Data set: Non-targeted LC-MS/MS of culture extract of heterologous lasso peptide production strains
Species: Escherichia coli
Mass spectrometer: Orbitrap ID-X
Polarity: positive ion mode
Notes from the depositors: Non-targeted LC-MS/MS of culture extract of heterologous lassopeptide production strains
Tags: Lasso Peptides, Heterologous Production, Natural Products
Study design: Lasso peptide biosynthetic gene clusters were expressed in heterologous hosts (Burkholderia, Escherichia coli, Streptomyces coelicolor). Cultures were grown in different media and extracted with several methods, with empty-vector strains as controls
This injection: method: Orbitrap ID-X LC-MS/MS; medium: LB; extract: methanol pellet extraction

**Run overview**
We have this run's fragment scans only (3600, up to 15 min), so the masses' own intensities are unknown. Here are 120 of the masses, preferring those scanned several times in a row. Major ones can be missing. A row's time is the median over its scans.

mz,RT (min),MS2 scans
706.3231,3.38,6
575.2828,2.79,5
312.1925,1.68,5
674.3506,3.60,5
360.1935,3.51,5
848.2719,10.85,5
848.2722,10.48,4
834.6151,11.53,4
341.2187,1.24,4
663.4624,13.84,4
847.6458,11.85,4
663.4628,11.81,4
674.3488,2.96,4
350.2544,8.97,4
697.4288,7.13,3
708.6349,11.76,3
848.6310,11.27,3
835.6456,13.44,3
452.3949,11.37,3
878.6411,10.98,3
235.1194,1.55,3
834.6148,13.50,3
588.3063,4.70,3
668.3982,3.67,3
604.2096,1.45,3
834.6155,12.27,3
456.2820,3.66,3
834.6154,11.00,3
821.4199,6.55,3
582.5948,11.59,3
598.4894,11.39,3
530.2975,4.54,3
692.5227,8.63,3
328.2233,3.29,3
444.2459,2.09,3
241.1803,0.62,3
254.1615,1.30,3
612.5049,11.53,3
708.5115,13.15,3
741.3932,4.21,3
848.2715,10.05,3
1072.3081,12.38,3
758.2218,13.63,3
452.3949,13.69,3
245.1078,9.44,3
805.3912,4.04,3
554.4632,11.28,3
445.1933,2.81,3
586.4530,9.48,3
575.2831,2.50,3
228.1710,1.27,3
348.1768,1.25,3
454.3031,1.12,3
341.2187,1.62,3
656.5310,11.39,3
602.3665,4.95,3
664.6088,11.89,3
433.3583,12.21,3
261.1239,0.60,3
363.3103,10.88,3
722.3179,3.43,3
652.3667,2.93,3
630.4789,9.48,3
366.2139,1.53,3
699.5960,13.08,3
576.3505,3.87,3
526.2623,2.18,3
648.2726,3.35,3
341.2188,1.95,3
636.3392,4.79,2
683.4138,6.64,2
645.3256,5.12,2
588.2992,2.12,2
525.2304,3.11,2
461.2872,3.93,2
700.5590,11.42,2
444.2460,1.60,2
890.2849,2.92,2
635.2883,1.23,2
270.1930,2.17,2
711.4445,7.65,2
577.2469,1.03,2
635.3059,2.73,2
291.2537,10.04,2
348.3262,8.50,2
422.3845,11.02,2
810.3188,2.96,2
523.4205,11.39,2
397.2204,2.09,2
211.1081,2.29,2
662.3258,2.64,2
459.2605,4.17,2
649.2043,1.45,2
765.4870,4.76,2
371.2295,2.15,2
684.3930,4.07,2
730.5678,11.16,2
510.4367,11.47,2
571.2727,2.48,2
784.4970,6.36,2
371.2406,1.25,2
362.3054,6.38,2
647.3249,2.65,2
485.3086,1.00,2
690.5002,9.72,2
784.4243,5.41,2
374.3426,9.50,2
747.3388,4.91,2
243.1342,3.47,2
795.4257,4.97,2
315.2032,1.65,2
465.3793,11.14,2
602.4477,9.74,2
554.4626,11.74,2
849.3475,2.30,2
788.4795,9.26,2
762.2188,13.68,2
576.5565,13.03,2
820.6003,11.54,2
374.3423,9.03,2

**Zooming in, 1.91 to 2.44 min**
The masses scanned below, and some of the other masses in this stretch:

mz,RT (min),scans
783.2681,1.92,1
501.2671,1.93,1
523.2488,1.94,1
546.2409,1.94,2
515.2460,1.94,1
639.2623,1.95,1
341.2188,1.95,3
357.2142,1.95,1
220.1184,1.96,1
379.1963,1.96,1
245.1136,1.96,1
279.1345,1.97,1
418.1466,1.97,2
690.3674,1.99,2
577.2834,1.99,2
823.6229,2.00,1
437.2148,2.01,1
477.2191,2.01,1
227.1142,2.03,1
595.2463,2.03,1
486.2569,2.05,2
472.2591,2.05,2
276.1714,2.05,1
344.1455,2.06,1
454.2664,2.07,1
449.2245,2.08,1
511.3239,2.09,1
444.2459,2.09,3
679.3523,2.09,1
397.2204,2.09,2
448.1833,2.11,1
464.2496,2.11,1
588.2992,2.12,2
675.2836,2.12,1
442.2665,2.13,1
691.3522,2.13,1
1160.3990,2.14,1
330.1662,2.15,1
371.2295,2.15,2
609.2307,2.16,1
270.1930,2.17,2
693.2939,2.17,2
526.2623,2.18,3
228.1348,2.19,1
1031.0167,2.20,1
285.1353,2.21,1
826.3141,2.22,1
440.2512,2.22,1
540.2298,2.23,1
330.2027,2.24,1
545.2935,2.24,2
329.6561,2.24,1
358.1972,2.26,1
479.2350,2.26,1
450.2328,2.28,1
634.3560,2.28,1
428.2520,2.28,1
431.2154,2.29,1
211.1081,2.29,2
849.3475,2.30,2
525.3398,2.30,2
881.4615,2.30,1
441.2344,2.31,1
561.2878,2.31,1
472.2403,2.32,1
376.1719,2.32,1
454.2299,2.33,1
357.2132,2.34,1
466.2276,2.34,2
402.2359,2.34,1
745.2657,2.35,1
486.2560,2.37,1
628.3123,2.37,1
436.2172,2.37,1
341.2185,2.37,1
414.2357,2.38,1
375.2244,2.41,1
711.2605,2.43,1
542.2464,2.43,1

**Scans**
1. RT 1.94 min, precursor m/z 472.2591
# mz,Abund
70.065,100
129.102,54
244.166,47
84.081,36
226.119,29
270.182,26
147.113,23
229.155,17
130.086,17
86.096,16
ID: C21H38N5O5S+; most likely C21H37N5O5S as [M+H]+. No structure assigned. (p = 0.85) Likely class: Polypeptides.

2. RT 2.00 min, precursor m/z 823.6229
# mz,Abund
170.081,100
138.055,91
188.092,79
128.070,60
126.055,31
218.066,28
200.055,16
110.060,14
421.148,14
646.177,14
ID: Low-mass fragments fit 170.081 C8H12NO3+, 138.055 C7H8NO2+, 128.070 C6H10NO2+, 126.055 C6H8NO2+, 110.060 C6H8NO+.

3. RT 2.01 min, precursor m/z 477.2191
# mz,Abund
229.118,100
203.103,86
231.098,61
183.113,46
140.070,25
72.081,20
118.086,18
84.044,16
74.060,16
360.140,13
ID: Assigned product ions: 231.098 C9H15N2O5+, 229.118 C10H17N2O4+, 203.103 C8H15N2O4+, 183.113 C9H15N2O2+, 140.070 C7H10NO2+, 72.081 C4H10N+. C19H33N4O10+; most likely C19H32N4O10 as [M+H]+. No structure assigned. (p = 0.99). Likely class: Polypeptides.
Structure candidates for C19H32N4O10 [M+H]+, most likely first:
  16% CC(C)C(NC(=O)C(CCC(=O)O)NC(=O)C(CCC(=O)O)NC(=O)C(N)C(C)O)C(=O)O (in silico)
  84% something else

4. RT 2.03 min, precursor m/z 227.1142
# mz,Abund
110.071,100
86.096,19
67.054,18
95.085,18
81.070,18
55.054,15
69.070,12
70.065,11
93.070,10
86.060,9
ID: C9H15N4O3+; most likely C9H14N4O3 as [M+H]+. No structure assigned. (p = 1.00).
Structure candidates for C9H14N4O3 [M+H]+, most likely first:
  16% Carnosine, NCCC(=O)NC(Cc1cnc[nH]1)C(=O)O
  9% CC(NC(=O)C(N)Cc1cnc[nH]1)C(=O)O
  3% Alanylhistidine, CC(N)C(=O)NC(Cc1cnc[nH]1)C(=O)O
  72% something else

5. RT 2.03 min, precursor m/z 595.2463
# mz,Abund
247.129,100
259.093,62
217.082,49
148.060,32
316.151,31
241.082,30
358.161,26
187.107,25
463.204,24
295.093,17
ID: Losses from the precursor: C5H8O4 to 463.204. Tentative formulas, best first: C23H39N4O14+ 0.48.

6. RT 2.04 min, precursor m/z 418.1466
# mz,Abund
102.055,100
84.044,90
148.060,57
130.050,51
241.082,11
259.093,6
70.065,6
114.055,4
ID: Fragments: 148.060 C5H10NO4+, 102.055 C4H8NO2+, 84.044 C4H6NO+. C16H24N3O10+; most likely C16H23N3O10 as [M+H]+. No structure assigned. (p = 0.80)

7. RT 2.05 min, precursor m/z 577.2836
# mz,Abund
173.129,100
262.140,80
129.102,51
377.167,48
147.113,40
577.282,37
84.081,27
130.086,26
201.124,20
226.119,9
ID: Fragment formulas: 377.167 C14H25N4O8+, 262.140 C10H20N3O5+, 173.129 C8H17N2O2+, 147.113 C6H15N2O2+, 129.102 C6H13N2O+, 84.081 C5H10N+. C23H41N6O11+; most likely C23H40N6O11 as [M+H]+. No structure assigned. (p = 1.00). Likely class: Carboxylic acids and derivatives.
Structure candidates for C23H40N6O11 [M+H]+, most likely first:
  13% CC(C)C(NC(=O)C(N)C(C)O)C(=O)NC(CC(=O)O)C(=O)NC(CC(=O)O)C(=O)NC(CCCCN)C(=O)O (in silico)
  87% something else

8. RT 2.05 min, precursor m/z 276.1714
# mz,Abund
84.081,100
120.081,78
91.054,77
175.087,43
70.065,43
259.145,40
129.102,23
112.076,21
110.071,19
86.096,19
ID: Fragments: 175.087 C10H11N2O+, 120.081 C8H10N+, 91.054 C7H7+, 84.081 C5H10N+. C15H22N3O2+; most likely C15H21N3O2 as [M+H]+. No structure assigned. (p = 0.94). Likely class: Carboxylic acids and derivatives.
Structure candidates for C15H21N3O2 [M+H]+, most likely first:
  17% 3-(4-aminobutyl)-6-benzylpiperazine-2,5-dione, NCCCCC1NC(=O)C(Cc2ccccc2)NC1=O
  5% CC(C)(N)CC1NC(=O)C(Cc2ccccc2)NC1=O (in silico)
  78% something else

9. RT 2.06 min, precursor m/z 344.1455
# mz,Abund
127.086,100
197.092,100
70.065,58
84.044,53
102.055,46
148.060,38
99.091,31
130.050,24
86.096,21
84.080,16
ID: C14H22N3O7+; most likely C14H21N3O7 as [M+H]+. No structure assigned. (p = 0.96)

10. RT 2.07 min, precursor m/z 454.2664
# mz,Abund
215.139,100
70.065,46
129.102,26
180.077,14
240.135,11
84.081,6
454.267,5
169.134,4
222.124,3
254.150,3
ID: Peaks explained: 215.139 C10H19N2O3+, 129.102 C6H13N2O+, 70.065 C4H8N+. C21H36N5O6+; most likely C21H35N5O6 as [M+H]+. No structure assigned. (p = 0.97). Likely class: Polypeptides.
Structure candidates for C21H35N5O6 [M+H]+, most likely first:
  21% CC(C)C(NC(=O)C1CCCN1C(=O)C(CCCCN)NC(=O)C1CCC(=O)N1)C(=O)O (in silico)
  79% something else

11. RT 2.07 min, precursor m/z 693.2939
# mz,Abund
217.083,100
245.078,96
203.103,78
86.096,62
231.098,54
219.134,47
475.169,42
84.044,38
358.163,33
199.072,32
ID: C27H45N6O15+; most likely C27H44N6O15 as [M+H]+. No structure assigned. (p = 0.90)

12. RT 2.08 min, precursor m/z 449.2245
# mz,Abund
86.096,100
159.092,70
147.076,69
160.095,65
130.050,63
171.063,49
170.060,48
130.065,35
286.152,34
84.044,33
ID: Low-mass fragments fit 159.092 C10H11N2+, 147.076 C5H11N2O3+, 130.065 C9H8N+, 130.050 C5H8NO3+, 86.096 C5H12N+. Tentative formulas, best first: C18H33N4O9+ 0.18.

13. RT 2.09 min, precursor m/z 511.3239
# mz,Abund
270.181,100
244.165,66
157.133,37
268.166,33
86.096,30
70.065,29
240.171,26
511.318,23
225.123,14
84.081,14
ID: Assigned product ions: 270.181 C13H24N3O3+, 244.165 C11H22N3O3+. Best ion formula, uncertain: C24H43N6O6+. (p = 0.60)

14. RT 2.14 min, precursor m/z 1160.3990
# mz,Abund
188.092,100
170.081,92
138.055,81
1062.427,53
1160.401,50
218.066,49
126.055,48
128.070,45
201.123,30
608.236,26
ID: Low-mass fragments fit 170.081 C8H12NO3+, 138.055 C7H8NO2+, 128.070 C6H10NO2+, 126.055 C6H8NO2+.

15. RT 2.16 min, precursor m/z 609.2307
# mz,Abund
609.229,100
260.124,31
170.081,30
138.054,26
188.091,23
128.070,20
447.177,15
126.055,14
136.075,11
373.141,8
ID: Losses from the precursor: C6H10O5 to 447.177.

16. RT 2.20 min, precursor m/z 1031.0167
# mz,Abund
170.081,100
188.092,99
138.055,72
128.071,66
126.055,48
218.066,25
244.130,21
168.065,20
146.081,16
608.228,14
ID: Low-mass fragments fit 170.081 C8H12NO3+, 168.065 C8H10NO3+, 138.055 C7H8NO2+, 128.071 C6H10NO2+, 126.055 C6H8NO2+.

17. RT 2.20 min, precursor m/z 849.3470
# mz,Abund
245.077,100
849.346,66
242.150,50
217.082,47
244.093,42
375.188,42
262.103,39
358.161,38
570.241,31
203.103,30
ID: C33H53N8O18+; most likely C33H52N8O18 as [M+H]+. No structure assigned. (p = 0.82)

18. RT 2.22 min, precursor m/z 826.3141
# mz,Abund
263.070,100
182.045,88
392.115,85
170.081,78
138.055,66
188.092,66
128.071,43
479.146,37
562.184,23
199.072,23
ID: Assigned ions: 263.070 C17H11O3+, 182.045 C8H8NO4+, 170.081 C8H12NO3+, 138.055 C7H8NO2+. Best ion formula, uncertain: C38H52NO19+. (p = 0.60)

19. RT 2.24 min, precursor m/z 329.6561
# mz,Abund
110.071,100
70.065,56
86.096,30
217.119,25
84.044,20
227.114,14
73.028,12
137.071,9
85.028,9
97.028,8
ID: Low-mass fragments fit 110.071 C5H8N3+, 86.096 C5H12N+, 84.044 C4H6NO+, 73.028 C3H5O2+, 70.065 C4H8N+.

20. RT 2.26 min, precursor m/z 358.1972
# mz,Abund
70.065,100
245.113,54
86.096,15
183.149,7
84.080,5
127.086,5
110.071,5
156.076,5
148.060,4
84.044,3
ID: Fragments: 245.113 C10H17N2O5+, 86.096 C5H12N+, 70.065 C4H8N+. Tentatively Ile-Pro-Glu, CCC(C)C(N)C(=O)N1CCCC1C(=O)NC(CCC(=O)O)C(=O)O or a related isomer (C16H27N3O6, [M+H]+). (p = 0.53).
Structure candidates for C16H27N3O6 [M+H]+, most likely first:
  13% Ile-Pro-Glu, CCC(C)C(N)C(=O)N1CCCC1C(=O)NC(CCC(=O)O)C(=O)O
  10% Leu-Pro-Glu, CC(C)CC(N)C(=O)N1CCCC1C(=O)NC(CCC(=O)O)C(=O)O
  77% something else

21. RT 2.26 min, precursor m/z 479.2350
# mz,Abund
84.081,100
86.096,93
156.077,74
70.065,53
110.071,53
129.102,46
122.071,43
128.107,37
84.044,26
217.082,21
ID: Low-mass fragments fit 129.102 C6H13N2O+, 110.071 C5H8N3+, 86.096 C5H12N+, 84.081 C5H10N+, 70.065 C4H8N+. Tentative formulas, best first: C19H35N4O10+ 0.17.

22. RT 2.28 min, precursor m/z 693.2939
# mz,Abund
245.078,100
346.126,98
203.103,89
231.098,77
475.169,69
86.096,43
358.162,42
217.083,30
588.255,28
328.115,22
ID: C27H45N6O15+; most likely C27H44N6O15 as [M+H]+. No structure assigned. (p = 0.99) Likely class: Carboxylic acids and derivatives.

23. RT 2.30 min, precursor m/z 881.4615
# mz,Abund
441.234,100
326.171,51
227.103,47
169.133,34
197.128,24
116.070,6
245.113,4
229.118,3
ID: Possibly a dimer of the ion at 441.234. Low-mass fragments fit 169.133 C9H17N2O+, 116.070 C5H10NO2+.

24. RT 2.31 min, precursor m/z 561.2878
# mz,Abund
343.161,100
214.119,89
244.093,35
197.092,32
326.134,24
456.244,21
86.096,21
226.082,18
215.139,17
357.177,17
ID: C23H41N6O10+; most likely C23H40N6O10 as [M+H]+. No structure assigned. (p = 0.99). Likely class: Carboxylic acids and derivatives.
Structure candidates for C23H40N6O10 [M+H]+, most likely first:
  15% CCC(C)C(NC(=O)C(CCC(=O)O)NC(=O)C(CC(N)=O)NC(=O)C(N)C(C)C)C(=O)NC(CO)C(=O)O (in silico)
  85% something else

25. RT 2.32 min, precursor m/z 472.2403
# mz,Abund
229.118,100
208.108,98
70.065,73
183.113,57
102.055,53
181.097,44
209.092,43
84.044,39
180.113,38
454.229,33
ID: Losses from the precursor: H2O to 454.229. C20H34N5O8+; most likely C20H33N5O8 as [M+H]+. No structure assigned. (p = 0.71).
Structure candidates for C20H33N5O8 [M+H]+, most likely first:
  13% CC(C)C(NC(=O)C(CCC(=O)O)NC(=O)C1CCCN1C(=O)C(N)CCC(N)=O)C(=O)O (in silico)
  3% CC(C)C(NC(=O)C(CCC(=O)O)NC(=O)C(CCC(N)=O)NC(=O)C1CCCN1)C(=O)O (in silico)
  84% something else

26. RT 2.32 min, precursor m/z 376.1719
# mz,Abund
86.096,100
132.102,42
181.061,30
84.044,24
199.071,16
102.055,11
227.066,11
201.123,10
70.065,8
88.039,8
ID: Tentatively Glu-Asp-Ile, CCC(C)C(NC(=O)C(CC(=O)O)NC(=O)C(N)CCC(=O)O)C(=O)O or a related isomer (C15H25N3O8, [M+H]+). (p = 0.52). Likely class: Polypeptides.
Structure candidates for C15H25N3O8 [M+H]+, most likely first:
  28% Glu-Asp-Ile, CCC(C)C(NC(=O)C(CC(=O)O)NC(=O)C(N)CCC(=O)O)C(=O)O
  5% Glu-Asp-Leu, CC(C)CC(NC(=O)C(CC(=O)O)NC(=O)C(N)CCC(=O)O)C(=O)O
  67% something else

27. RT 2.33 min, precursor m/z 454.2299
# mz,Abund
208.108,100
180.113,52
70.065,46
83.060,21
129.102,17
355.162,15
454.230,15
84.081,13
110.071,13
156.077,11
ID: Elutes with scan 25, and the two masses fit one molecule, C20H33N5O8, as [M+H]+ there and [M+H-H2O]+ here. So this ion is probably C20H32N5O7+.

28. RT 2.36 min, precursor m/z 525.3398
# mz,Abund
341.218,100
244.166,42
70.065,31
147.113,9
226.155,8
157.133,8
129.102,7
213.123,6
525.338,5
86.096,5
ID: C25H45N6O6+; most likely C25H44N6O6 as [M+H]+. No structure assigned. (p = 0.98). Likely class: Polypeptides.
Structure candidates for C25H44N6O6 [M+H]+, most likely first:
  15% CCC(C)C(NC(=O)C(C)N)C(=O)N1CCCC1C(=O)N1CCCC1C(=O)NC(CCCCN)C(=O)O (in silico)
  9% CC(C)CC(NC(=O)C(C)N)C(=O)N1CCCC1C(=O)N1CCCC1C(=O)NC(CCCCN)C(=O)O (in silico)
  76% something else

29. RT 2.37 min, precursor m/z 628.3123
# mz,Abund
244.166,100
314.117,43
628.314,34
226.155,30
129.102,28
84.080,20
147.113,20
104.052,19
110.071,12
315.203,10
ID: Fragments: 244.166 C11H22N3O3+, 226.155 C11H20N3O2+, 129.102 C6H13N2O+, 84.080 C5H10N+. C27H46N7O8S+; most likely C27H45N7O8S as [M+H]+. No structure assigned. (p = 0.94). Likely class: Polypeptides.
Structure candidates for C27H45N7O8S [M+H]+, most likely first:
  20% CSCCC(NC(=O)C(C)NC(=O)C1CCC(=O)N1)C(=O)NC(C)C(=O)N1CCCC1C(=O)NC(CCCCN)C(=O)O (in silico)
  80% something else

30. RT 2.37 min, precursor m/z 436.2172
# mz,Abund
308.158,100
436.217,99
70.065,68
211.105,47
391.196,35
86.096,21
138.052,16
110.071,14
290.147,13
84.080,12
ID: C18H31N5NaO6+; most likely C18H31N5O6 as [M+Na]+. No structure assigned. (p = 0.96) Likely class: Polypeptides.

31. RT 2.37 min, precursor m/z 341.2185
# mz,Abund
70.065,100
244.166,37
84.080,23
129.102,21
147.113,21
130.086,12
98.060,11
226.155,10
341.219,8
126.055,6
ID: Fragments: 244.166 C11H22N3O3+, 147.113 C6H15N2O2+, 130.086 C6H12NO2+, 129.102 C6H13N2O+, 84.080 C5H10N+, 70.065 C4H8N+. prolylprolyllysine, C16H28N4O4, [M+H]+, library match (level 2). SMILES NCCCCC(NC(=O)C1CCCN1C(=O)C1CCCN1)C(=O)O. Class: Polypeptides.

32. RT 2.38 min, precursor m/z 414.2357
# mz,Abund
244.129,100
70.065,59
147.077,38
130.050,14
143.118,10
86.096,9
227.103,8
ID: Appears at about the same time as scan 30, and the two masses fit one molecule, C18H31N5O6, as [M+Na]+ there and [M+H]+ here. That would make the ion C18H32N5O6+.
Structure candidates for C18H31N5O6 [M+H]+, most likely first:
  6% CC(C)CC(NC(=O)CN)C(=O)N1CCCC1C(=O)NC(CCC(N)=O)C(=O)O (in silico)
  5% CCC(C)C(NC(=O)CN)C(=O)N1CCCC1C(=O)NC(CCC(N)=O)C(=O)O (in silico)
  89% something else

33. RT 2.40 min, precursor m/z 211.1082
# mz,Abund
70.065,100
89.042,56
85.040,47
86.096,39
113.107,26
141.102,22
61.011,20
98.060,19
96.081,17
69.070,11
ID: Fragment formulas: 113.107 C6H13N2+, 86.096 C5H12N+, 85.040 C3H5N2O+, 70.065 C4H8N+. C10H15N2O3+; most likely C10H14N2O3 as [M+H]+. No structure assigned. (p = 0.94). Likely class: Carboxylic acids and derivatives.
Structure candidates for C10H14N2O3 [M+H]+, most likely first:
  6% CC(=O)N1C(=O)C2CCCN2C(=O)C1C
  4% Cyclic-Pro-hyp, O=C1C2CC(O)CN2C(=O)C2CCCN12
  90% something else

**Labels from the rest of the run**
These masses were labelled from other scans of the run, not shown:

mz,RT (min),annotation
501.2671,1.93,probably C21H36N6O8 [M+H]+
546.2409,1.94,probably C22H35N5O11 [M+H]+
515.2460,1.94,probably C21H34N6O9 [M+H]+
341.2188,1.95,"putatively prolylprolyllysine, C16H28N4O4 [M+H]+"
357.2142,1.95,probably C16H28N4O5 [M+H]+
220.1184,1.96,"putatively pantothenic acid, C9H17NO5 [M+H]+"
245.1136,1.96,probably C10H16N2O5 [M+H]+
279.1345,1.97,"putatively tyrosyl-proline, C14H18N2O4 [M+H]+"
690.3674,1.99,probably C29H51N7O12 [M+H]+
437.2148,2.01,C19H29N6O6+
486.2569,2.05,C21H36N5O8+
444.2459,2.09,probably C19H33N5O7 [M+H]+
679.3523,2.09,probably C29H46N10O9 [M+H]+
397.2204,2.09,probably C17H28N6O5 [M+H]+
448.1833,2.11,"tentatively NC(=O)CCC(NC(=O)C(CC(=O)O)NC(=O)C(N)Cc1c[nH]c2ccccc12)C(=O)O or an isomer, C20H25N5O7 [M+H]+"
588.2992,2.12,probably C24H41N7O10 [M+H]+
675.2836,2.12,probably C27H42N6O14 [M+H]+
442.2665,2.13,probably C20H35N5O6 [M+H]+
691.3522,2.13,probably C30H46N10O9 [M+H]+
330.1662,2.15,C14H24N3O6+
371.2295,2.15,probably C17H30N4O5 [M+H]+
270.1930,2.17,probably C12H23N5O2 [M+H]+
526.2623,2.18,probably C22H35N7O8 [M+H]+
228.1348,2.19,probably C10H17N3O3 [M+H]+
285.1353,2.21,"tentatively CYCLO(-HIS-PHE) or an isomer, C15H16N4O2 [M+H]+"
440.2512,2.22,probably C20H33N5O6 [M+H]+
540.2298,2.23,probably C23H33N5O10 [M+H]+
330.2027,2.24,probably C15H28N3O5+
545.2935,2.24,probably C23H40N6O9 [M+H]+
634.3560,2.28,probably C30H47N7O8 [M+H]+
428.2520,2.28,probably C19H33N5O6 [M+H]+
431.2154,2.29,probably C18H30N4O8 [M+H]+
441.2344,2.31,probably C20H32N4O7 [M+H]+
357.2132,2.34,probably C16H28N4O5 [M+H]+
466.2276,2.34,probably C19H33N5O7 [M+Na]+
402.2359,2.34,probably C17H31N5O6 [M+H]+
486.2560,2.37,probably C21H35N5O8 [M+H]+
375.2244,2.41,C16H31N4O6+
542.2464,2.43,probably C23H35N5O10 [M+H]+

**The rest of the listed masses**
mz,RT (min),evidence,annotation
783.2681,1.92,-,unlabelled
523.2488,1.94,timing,probably [M+Na]+ of the molecule that gives 501.2671 (C21H36N6O8)
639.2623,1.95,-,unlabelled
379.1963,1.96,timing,probably [M+Na]+ of the molecule that gives 357.2142 (C16H28N4O5)
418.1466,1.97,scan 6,probably C16H23N3O10 [M+H]+
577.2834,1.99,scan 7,probably C23H40N6O11 [M+H]+
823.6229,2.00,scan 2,unlabelled
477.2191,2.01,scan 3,probably C19H32N4O10 [M+H]+
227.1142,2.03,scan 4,probably C9H14N4O3 [M+H]+
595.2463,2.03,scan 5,unlabelled
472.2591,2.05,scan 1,probably C21H37N5O5S [M+H]+
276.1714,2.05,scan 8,probably C15H21N3O2 [M+H]+
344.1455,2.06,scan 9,probably C14H21N3O7 [M+H]+
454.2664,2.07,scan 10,probably C21H35N5O6 [M+H]+
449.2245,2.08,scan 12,unlabelled
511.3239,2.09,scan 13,tentatively C24H43N6O6+
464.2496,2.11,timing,probably [M+Na]+ of the molecule that gives 442.2665 (C20H35N5O6)
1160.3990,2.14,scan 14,unlabelled
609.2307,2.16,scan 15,unlabelled
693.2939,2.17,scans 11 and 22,probably C27H44N6O15 [M+H]+
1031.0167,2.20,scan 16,unlabelled
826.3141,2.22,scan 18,tentatively C38H52NO19+
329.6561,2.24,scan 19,unlabelled
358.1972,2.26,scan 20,"tentatively Ile-Pro-Glu or an isomer, C16H27N3O6 [M+H]+"
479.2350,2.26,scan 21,unlabelled
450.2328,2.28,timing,probably [M+Na]+ of the molecule that gives 428.2520 (C19H33N5O6)
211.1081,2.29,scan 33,probably C10H14N2O3 [M+H]+
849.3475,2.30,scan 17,probably C33H52N8O18 [M+H]+
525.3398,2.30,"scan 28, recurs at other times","probably C25H44N6O6 [M+H]+ (perhaps background, or a peak's tail)"
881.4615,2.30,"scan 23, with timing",probably [2M+H]+ of the molecule that gives 441.2344 (C20H32N4O7)
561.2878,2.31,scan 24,probably C23H40N6O10 [M+H]+
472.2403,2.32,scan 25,probably C20H33N5O8 [M+H]+
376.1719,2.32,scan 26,"tentatively Glu-Asp-Ile or an isomer, C15H25N3O8 [M+H]+"
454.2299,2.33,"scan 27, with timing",probably [M+H-H2O]+ of the molecule that gives 472.2403 (C20H33N5O8)
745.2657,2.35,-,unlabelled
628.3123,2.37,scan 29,probably C27H45N7O8S [M+H]+
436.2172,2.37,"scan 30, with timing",probably [M+Na]+ of the molecule that gives 414.2357 (C18H31N5O6)
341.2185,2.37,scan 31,"putatively prolylprolyllysine, C16H28N4O4 [M+H]+"
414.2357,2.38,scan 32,probably C18H31N5O6 [M+H]+
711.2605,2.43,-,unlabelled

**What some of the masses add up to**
- At 1.93 min, 2 masses probably come from one molecule, C21H36N6O8: 501.2671 [M+H]+ and 523.2488 [M+Na]+.
- At 1.95 min, 2 masses probably come from one molecule, C16H28N4O5: 357.2142 [M+H]+ and 379.1963 [M+Na]+.
- At 2.13 min, 2 masses probably come from one molecule, C20H35N5O6: 442.2665 [M+H]+ and 464.2496 [M+Na]+.
- At 2.28 min, 2 masses probably come from one molecule, C19H33N5O6: 428.2520 [M+H]+ and 450.2328 [M+Na]+.
- At 2.31 min, 2 masses probably come from one molecule, C20H32N4O7: 441.2344 [M+H]+ and 881.4615 [2M+H]+.
- At 2.32 min, 2 masses probably come from one molecule, C20H33N5O8: 472.2403 [M+H]+ and 454.2299 [M+H-H2O]+.
- At 2.38 min, 2 masses probably come from one molecule, C18H31N5O6: 414.2357 [M+H]+ and 436.2172 [M+Na]+.